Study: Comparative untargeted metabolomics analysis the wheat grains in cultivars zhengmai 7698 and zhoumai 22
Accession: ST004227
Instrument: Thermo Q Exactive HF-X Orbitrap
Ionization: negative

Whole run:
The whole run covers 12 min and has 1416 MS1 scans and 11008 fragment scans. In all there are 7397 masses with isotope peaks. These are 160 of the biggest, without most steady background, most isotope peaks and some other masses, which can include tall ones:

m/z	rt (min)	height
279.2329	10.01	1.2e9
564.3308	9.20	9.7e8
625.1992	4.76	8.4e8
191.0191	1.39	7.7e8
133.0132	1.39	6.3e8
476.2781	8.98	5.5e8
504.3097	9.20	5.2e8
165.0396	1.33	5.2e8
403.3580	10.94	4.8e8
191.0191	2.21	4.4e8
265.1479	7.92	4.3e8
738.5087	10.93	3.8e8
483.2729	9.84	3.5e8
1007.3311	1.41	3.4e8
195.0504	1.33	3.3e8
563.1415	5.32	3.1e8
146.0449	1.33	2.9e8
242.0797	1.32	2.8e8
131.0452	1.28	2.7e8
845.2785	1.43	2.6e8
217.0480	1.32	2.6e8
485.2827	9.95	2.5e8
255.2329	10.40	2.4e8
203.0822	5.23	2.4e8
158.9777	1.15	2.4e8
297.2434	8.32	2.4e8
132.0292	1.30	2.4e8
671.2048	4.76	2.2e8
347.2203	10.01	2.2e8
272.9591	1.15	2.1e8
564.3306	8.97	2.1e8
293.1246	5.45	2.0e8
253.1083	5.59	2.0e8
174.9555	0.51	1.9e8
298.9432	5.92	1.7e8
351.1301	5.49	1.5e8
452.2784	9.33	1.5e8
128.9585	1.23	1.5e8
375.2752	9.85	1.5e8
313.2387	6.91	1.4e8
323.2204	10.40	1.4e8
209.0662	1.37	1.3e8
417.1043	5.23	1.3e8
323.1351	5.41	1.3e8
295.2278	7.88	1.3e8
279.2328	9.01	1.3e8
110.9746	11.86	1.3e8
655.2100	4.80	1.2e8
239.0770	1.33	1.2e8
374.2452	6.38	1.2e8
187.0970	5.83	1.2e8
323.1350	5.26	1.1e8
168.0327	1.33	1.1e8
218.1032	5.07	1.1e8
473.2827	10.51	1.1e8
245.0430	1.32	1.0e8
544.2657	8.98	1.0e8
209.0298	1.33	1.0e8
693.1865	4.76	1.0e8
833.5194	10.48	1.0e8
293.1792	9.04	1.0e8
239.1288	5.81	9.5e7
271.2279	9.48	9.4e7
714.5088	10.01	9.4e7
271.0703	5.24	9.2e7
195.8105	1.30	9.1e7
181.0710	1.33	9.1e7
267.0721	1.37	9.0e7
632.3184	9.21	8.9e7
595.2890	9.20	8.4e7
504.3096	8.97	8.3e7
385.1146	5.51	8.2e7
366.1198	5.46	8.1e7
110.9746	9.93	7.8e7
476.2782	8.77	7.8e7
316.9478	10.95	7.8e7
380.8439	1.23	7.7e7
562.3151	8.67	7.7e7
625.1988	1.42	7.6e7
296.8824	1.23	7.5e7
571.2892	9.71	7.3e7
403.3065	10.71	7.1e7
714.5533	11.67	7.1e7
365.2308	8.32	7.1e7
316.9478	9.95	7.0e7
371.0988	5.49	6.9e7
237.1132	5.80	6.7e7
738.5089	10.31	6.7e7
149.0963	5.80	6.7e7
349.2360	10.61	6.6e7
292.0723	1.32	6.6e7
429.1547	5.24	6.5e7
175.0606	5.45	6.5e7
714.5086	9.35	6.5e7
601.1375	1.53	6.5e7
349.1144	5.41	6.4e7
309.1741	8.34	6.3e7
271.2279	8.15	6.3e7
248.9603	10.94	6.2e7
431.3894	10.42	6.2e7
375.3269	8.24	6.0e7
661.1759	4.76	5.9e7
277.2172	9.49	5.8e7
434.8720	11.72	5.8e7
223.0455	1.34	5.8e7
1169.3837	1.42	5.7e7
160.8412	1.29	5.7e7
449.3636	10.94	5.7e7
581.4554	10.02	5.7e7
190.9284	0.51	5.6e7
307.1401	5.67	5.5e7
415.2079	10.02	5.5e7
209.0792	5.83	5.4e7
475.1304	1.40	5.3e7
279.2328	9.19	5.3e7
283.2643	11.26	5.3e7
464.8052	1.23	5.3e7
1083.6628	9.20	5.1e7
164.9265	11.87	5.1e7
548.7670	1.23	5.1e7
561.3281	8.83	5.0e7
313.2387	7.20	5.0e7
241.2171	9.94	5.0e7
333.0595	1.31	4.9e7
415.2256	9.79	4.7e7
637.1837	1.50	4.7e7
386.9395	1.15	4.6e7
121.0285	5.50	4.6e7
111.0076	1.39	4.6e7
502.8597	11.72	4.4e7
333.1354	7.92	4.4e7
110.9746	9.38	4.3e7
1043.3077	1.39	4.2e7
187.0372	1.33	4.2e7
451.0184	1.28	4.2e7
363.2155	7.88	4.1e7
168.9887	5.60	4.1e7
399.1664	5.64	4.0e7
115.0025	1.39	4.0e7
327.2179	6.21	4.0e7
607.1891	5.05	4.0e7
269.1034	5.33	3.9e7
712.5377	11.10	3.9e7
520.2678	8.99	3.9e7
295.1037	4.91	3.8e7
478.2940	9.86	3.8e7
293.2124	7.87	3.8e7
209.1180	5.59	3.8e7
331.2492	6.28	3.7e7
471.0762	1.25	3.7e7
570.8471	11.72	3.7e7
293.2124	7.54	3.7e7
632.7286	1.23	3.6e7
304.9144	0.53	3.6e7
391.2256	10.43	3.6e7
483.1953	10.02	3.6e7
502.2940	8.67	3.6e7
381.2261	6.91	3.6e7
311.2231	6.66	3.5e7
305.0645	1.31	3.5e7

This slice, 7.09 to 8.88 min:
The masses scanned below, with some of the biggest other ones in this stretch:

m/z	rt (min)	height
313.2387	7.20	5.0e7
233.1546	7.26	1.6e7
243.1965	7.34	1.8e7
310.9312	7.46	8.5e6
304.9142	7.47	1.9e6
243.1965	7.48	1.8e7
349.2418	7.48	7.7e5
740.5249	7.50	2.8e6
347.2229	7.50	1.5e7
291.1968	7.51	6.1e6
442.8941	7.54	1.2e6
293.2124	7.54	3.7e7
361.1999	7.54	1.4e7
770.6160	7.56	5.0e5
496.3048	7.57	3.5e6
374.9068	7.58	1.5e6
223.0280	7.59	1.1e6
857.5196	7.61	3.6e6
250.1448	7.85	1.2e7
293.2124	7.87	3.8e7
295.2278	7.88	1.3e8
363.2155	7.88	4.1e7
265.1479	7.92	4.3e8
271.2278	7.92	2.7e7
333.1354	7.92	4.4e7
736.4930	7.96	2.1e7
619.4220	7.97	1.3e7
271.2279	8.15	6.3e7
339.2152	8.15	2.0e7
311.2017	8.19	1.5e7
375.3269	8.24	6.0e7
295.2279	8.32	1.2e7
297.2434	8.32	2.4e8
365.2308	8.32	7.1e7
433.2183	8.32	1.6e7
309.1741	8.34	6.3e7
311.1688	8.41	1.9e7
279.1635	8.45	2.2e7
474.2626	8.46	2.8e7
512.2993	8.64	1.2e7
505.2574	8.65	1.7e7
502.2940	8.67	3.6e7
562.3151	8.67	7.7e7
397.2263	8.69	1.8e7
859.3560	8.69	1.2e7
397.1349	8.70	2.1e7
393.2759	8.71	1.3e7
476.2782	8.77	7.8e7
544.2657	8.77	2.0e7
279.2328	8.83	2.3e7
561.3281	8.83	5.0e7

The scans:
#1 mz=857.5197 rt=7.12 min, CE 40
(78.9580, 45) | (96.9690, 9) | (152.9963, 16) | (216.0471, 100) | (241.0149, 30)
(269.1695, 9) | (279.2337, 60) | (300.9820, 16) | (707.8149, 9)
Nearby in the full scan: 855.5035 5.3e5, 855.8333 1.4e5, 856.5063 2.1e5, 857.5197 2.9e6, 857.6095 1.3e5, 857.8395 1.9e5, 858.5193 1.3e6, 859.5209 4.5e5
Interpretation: Probably PI 36:4, C45H79O13P, as [M-H]-.
Assigned peaks:
m/z 78.9580 O3P-
m/z 96.9690 H2O4P-

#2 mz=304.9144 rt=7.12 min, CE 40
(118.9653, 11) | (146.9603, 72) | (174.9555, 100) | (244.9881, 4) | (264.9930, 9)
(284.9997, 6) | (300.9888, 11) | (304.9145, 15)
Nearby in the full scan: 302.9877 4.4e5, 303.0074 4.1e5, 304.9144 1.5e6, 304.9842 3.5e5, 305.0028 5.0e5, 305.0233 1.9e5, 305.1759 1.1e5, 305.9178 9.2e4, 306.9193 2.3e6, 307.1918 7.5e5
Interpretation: Likely inorganic or metal-containing ion.

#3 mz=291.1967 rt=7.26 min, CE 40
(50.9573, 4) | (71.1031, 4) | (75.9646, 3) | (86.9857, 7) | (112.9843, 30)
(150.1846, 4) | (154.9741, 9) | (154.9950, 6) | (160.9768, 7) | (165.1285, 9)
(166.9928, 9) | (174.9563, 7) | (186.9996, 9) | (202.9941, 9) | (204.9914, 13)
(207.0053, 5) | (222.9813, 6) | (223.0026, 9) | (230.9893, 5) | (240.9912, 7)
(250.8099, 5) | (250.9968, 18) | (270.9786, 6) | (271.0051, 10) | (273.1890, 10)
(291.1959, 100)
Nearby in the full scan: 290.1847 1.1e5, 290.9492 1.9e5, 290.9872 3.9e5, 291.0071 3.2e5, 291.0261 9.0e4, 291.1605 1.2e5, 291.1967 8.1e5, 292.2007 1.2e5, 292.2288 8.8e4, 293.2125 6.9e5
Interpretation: Ion formula C18H27O3-; adduct and structure open. This scan alone may not settle the call. The spectrum may be mixed.

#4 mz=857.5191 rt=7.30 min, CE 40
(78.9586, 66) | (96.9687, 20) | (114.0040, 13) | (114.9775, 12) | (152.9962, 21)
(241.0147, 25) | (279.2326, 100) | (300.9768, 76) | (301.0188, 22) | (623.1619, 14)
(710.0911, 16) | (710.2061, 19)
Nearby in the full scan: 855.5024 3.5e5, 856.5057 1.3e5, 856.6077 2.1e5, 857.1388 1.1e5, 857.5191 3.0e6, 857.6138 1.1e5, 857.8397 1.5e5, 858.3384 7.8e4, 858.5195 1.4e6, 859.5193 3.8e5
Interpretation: Tentative composition C45H78O13P-. This scan alone may not settle the call.

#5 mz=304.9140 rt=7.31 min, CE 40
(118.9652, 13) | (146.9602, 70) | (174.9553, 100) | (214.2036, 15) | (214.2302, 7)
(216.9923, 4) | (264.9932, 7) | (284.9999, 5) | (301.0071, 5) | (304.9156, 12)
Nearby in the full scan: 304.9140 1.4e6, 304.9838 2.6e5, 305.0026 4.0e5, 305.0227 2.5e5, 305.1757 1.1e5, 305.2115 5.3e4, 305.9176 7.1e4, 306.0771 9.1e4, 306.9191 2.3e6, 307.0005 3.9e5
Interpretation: Likely inorganic or metal-containing ion.

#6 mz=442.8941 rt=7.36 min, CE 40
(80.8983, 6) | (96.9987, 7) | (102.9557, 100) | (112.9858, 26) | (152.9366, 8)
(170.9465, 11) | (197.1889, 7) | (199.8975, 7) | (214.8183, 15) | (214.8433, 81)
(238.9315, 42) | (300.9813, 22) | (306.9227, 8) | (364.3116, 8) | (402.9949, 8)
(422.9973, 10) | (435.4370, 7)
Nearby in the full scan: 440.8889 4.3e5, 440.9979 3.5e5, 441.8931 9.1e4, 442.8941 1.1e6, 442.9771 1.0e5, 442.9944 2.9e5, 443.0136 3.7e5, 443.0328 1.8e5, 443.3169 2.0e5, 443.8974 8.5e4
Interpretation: Likely inorganic or metal-containing ion. This scan alone may not settle the call. The spectrum may be mixed.

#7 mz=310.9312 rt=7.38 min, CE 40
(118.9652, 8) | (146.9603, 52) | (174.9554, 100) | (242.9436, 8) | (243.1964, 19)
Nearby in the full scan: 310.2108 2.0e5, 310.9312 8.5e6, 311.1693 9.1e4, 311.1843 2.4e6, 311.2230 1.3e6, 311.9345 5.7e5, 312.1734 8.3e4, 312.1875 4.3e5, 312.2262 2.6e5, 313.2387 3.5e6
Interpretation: Likely inorganic or metal-containing ion.

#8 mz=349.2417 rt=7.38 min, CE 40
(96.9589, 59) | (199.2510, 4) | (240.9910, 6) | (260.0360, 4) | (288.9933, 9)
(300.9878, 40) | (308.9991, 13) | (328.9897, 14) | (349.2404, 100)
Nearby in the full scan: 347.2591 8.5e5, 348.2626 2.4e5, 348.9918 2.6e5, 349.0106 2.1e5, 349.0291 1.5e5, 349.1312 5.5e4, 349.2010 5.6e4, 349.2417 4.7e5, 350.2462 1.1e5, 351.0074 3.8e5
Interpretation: Ion formula C18H37O4S-; adduct and structure open. This scan alone may not settle the call. The spectrum may be mixed.

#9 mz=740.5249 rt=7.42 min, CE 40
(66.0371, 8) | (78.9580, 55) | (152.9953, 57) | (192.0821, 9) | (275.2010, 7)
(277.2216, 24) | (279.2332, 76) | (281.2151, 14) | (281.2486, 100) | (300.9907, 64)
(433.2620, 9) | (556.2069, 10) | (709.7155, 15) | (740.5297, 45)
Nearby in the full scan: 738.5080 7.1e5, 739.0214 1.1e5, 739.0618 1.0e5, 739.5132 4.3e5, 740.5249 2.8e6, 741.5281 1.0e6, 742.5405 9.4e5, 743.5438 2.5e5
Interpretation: Tentative composition C41H75NO8P-.

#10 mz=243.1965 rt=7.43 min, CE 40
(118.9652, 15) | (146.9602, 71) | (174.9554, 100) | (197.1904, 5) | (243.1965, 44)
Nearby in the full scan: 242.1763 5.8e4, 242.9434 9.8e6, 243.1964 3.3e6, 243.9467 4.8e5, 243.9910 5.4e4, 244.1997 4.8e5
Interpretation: Likely inorganic or metal-containing ion. The spectrum may be mixed.

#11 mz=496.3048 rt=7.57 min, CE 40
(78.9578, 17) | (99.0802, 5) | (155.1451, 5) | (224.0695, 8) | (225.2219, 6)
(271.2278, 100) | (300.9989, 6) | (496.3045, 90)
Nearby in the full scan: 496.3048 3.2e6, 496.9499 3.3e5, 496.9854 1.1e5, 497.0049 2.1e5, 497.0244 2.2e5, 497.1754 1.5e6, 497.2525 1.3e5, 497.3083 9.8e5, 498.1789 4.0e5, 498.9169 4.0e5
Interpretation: Candidate ion formulas, none certain: C23H47NO8P- 0.88. Assuming C23H47NO8P-: peaks explained: 99.0802 C6H11O-, 78.9578 O3P-.

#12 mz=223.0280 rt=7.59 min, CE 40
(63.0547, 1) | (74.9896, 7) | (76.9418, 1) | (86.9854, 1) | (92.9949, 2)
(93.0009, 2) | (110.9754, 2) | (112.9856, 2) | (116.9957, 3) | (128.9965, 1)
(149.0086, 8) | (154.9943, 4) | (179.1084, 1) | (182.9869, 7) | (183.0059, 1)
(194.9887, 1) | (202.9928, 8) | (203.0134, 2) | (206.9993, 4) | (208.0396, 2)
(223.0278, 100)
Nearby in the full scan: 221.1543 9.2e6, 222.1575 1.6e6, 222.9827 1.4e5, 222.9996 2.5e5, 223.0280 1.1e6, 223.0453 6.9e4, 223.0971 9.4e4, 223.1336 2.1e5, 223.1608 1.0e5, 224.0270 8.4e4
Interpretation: Tentative composition C7H11O6S-. This spectrum alone may not be enough to confirm it.

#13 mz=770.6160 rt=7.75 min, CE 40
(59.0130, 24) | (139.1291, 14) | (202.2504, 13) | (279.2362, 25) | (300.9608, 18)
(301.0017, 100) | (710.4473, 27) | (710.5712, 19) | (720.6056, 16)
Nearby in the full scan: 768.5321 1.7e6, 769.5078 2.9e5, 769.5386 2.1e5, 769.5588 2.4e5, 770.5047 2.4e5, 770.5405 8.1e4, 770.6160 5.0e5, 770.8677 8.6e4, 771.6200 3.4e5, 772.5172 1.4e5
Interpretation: Tentative composition C44H84NO9-. This scan alone may not settle the call.

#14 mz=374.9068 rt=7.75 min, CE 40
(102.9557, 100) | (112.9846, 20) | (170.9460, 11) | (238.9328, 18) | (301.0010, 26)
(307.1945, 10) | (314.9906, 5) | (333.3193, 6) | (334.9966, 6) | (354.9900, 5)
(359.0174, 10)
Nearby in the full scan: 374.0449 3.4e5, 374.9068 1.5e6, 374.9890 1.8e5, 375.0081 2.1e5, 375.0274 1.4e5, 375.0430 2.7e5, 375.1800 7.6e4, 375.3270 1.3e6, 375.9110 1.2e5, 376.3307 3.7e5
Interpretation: Likely salt cluster ion: C5H5O10ClNa5-. This scan alone may not settle the call. The spectrum may be mixed.

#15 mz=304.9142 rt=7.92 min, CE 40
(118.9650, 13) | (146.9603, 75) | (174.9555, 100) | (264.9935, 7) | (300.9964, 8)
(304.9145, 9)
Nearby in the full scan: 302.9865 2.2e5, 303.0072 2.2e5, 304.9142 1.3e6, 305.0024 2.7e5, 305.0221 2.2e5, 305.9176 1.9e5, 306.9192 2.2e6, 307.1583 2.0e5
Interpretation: Likely inorganic or metal-containing ion.

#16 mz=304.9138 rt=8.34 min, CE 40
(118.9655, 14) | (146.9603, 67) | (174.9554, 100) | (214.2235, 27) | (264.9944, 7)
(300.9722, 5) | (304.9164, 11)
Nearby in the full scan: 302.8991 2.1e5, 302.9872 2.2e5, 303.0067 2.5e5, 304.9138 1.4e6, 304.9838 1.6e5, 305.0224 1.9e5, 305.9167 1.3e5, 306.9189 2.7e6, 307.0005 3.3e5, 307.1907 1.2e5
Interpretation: Likely inorganic or metal-containing ion.

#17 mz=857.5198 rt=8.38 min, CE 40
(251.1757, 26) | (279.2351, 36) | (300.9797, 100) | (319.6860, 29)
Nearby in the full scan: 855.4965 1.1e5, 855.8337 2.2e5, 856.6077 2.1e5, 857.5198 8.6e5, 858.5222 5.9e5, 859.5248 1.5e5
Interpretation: Tentative composition C45H78O13P-. This scan alone may not settle the call. Some main peaks are unassigned, so the spectrum may be mixed.

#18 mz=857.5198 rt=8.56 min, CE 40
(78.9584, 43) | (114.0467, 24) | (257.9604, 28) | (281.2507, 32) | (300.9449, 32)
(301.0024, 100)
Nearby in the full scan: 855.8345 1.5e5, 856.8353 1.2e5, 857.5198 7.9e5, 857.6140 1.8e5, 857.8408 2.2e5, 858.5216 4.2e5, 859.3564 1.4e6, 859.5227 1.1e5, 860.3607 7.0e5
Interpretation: Tentative composition C45H78O13P-.

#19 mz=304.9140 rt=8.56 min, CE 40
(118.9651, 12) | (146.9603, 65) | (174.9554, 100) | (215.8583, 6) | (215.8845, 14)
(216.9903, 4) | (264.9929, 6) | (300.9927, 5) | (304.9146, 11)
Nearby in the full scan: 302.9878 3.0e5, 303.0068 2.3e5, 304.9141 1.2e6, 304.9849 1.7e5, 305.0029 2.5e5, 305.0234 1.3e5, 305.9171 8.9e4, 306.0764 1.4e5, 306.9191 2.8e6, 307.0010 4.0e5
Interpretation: Likely inorganic or metal-containing ion.

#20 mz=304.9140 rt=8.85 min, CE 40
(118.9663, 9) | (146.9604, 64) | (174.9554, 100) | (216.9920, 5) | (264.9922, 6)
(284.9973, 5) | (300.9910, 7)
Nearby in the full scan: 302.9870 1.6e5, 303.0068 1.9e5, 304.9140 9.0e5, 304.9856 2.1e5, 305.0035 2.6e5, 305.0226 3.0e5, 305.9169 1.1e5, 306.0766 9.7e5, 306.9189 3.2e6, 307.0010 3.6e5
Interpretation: Likely inorganic or metal-containing ion.

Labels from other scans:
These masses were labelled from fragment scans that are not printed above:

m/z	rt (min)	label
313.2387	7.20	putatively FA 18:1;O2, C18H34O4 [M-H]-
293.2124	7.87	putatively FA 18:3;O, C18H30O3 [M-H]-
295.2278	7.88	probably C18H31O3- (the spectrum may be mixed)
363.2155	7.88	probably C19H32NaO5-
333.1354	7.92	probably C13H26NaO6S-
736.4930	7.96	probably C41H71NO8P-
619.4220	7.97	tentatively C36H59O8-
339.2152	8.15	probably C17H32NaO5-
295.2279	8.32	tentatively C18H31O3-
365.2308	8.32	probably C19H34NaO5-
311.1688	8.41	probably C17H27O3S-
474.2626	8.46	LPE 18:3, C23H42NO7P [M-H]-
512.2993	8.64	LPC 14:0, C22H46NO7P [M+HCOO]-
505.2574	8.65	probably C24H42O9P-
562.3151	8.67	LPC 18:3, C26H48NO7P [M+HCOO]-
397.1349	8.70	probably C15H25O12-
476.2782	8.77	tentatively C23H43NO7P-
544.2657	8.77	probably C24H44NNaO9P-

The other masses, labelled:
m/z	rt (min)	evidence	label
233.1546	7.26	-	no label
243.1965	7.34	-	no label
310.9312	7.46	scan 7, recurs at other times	probably an inorganic or metal-containing ion (perhaps background, or a peak's tail)
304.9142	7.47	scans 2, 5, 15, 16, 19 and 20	probably an inorganic or metal-containing ion
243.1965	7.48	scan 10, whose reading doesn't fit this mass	no label
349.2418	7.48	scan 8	probably C18H37O4S- (the spectrum may be mixed)
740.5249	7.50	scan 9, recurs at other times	tentatively C41H75NO8P- (perhaps background, or a peak's tail)
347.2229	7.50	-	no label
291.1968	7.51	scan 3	probably C18H27O3- (the spectrum may be mixed)
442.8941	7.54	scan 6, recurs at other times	probably an inorganic or metal-containing ion (perhaps background, or a peak's tail)
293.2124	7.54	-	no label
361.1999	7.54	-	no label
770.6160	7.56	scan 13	tentatively C44H84NO9-
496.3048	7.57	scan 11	no label
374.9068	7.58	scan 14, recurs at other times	probably a salt cluster ion (perhaps background, or a peak's tail)
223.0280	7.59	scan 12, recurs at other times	tentatively C7H11O6S- (perhaps background, or a peak's tail)
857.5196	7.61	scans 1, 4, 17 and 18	likely PI 36:4, C45H79O13P [M-H]-
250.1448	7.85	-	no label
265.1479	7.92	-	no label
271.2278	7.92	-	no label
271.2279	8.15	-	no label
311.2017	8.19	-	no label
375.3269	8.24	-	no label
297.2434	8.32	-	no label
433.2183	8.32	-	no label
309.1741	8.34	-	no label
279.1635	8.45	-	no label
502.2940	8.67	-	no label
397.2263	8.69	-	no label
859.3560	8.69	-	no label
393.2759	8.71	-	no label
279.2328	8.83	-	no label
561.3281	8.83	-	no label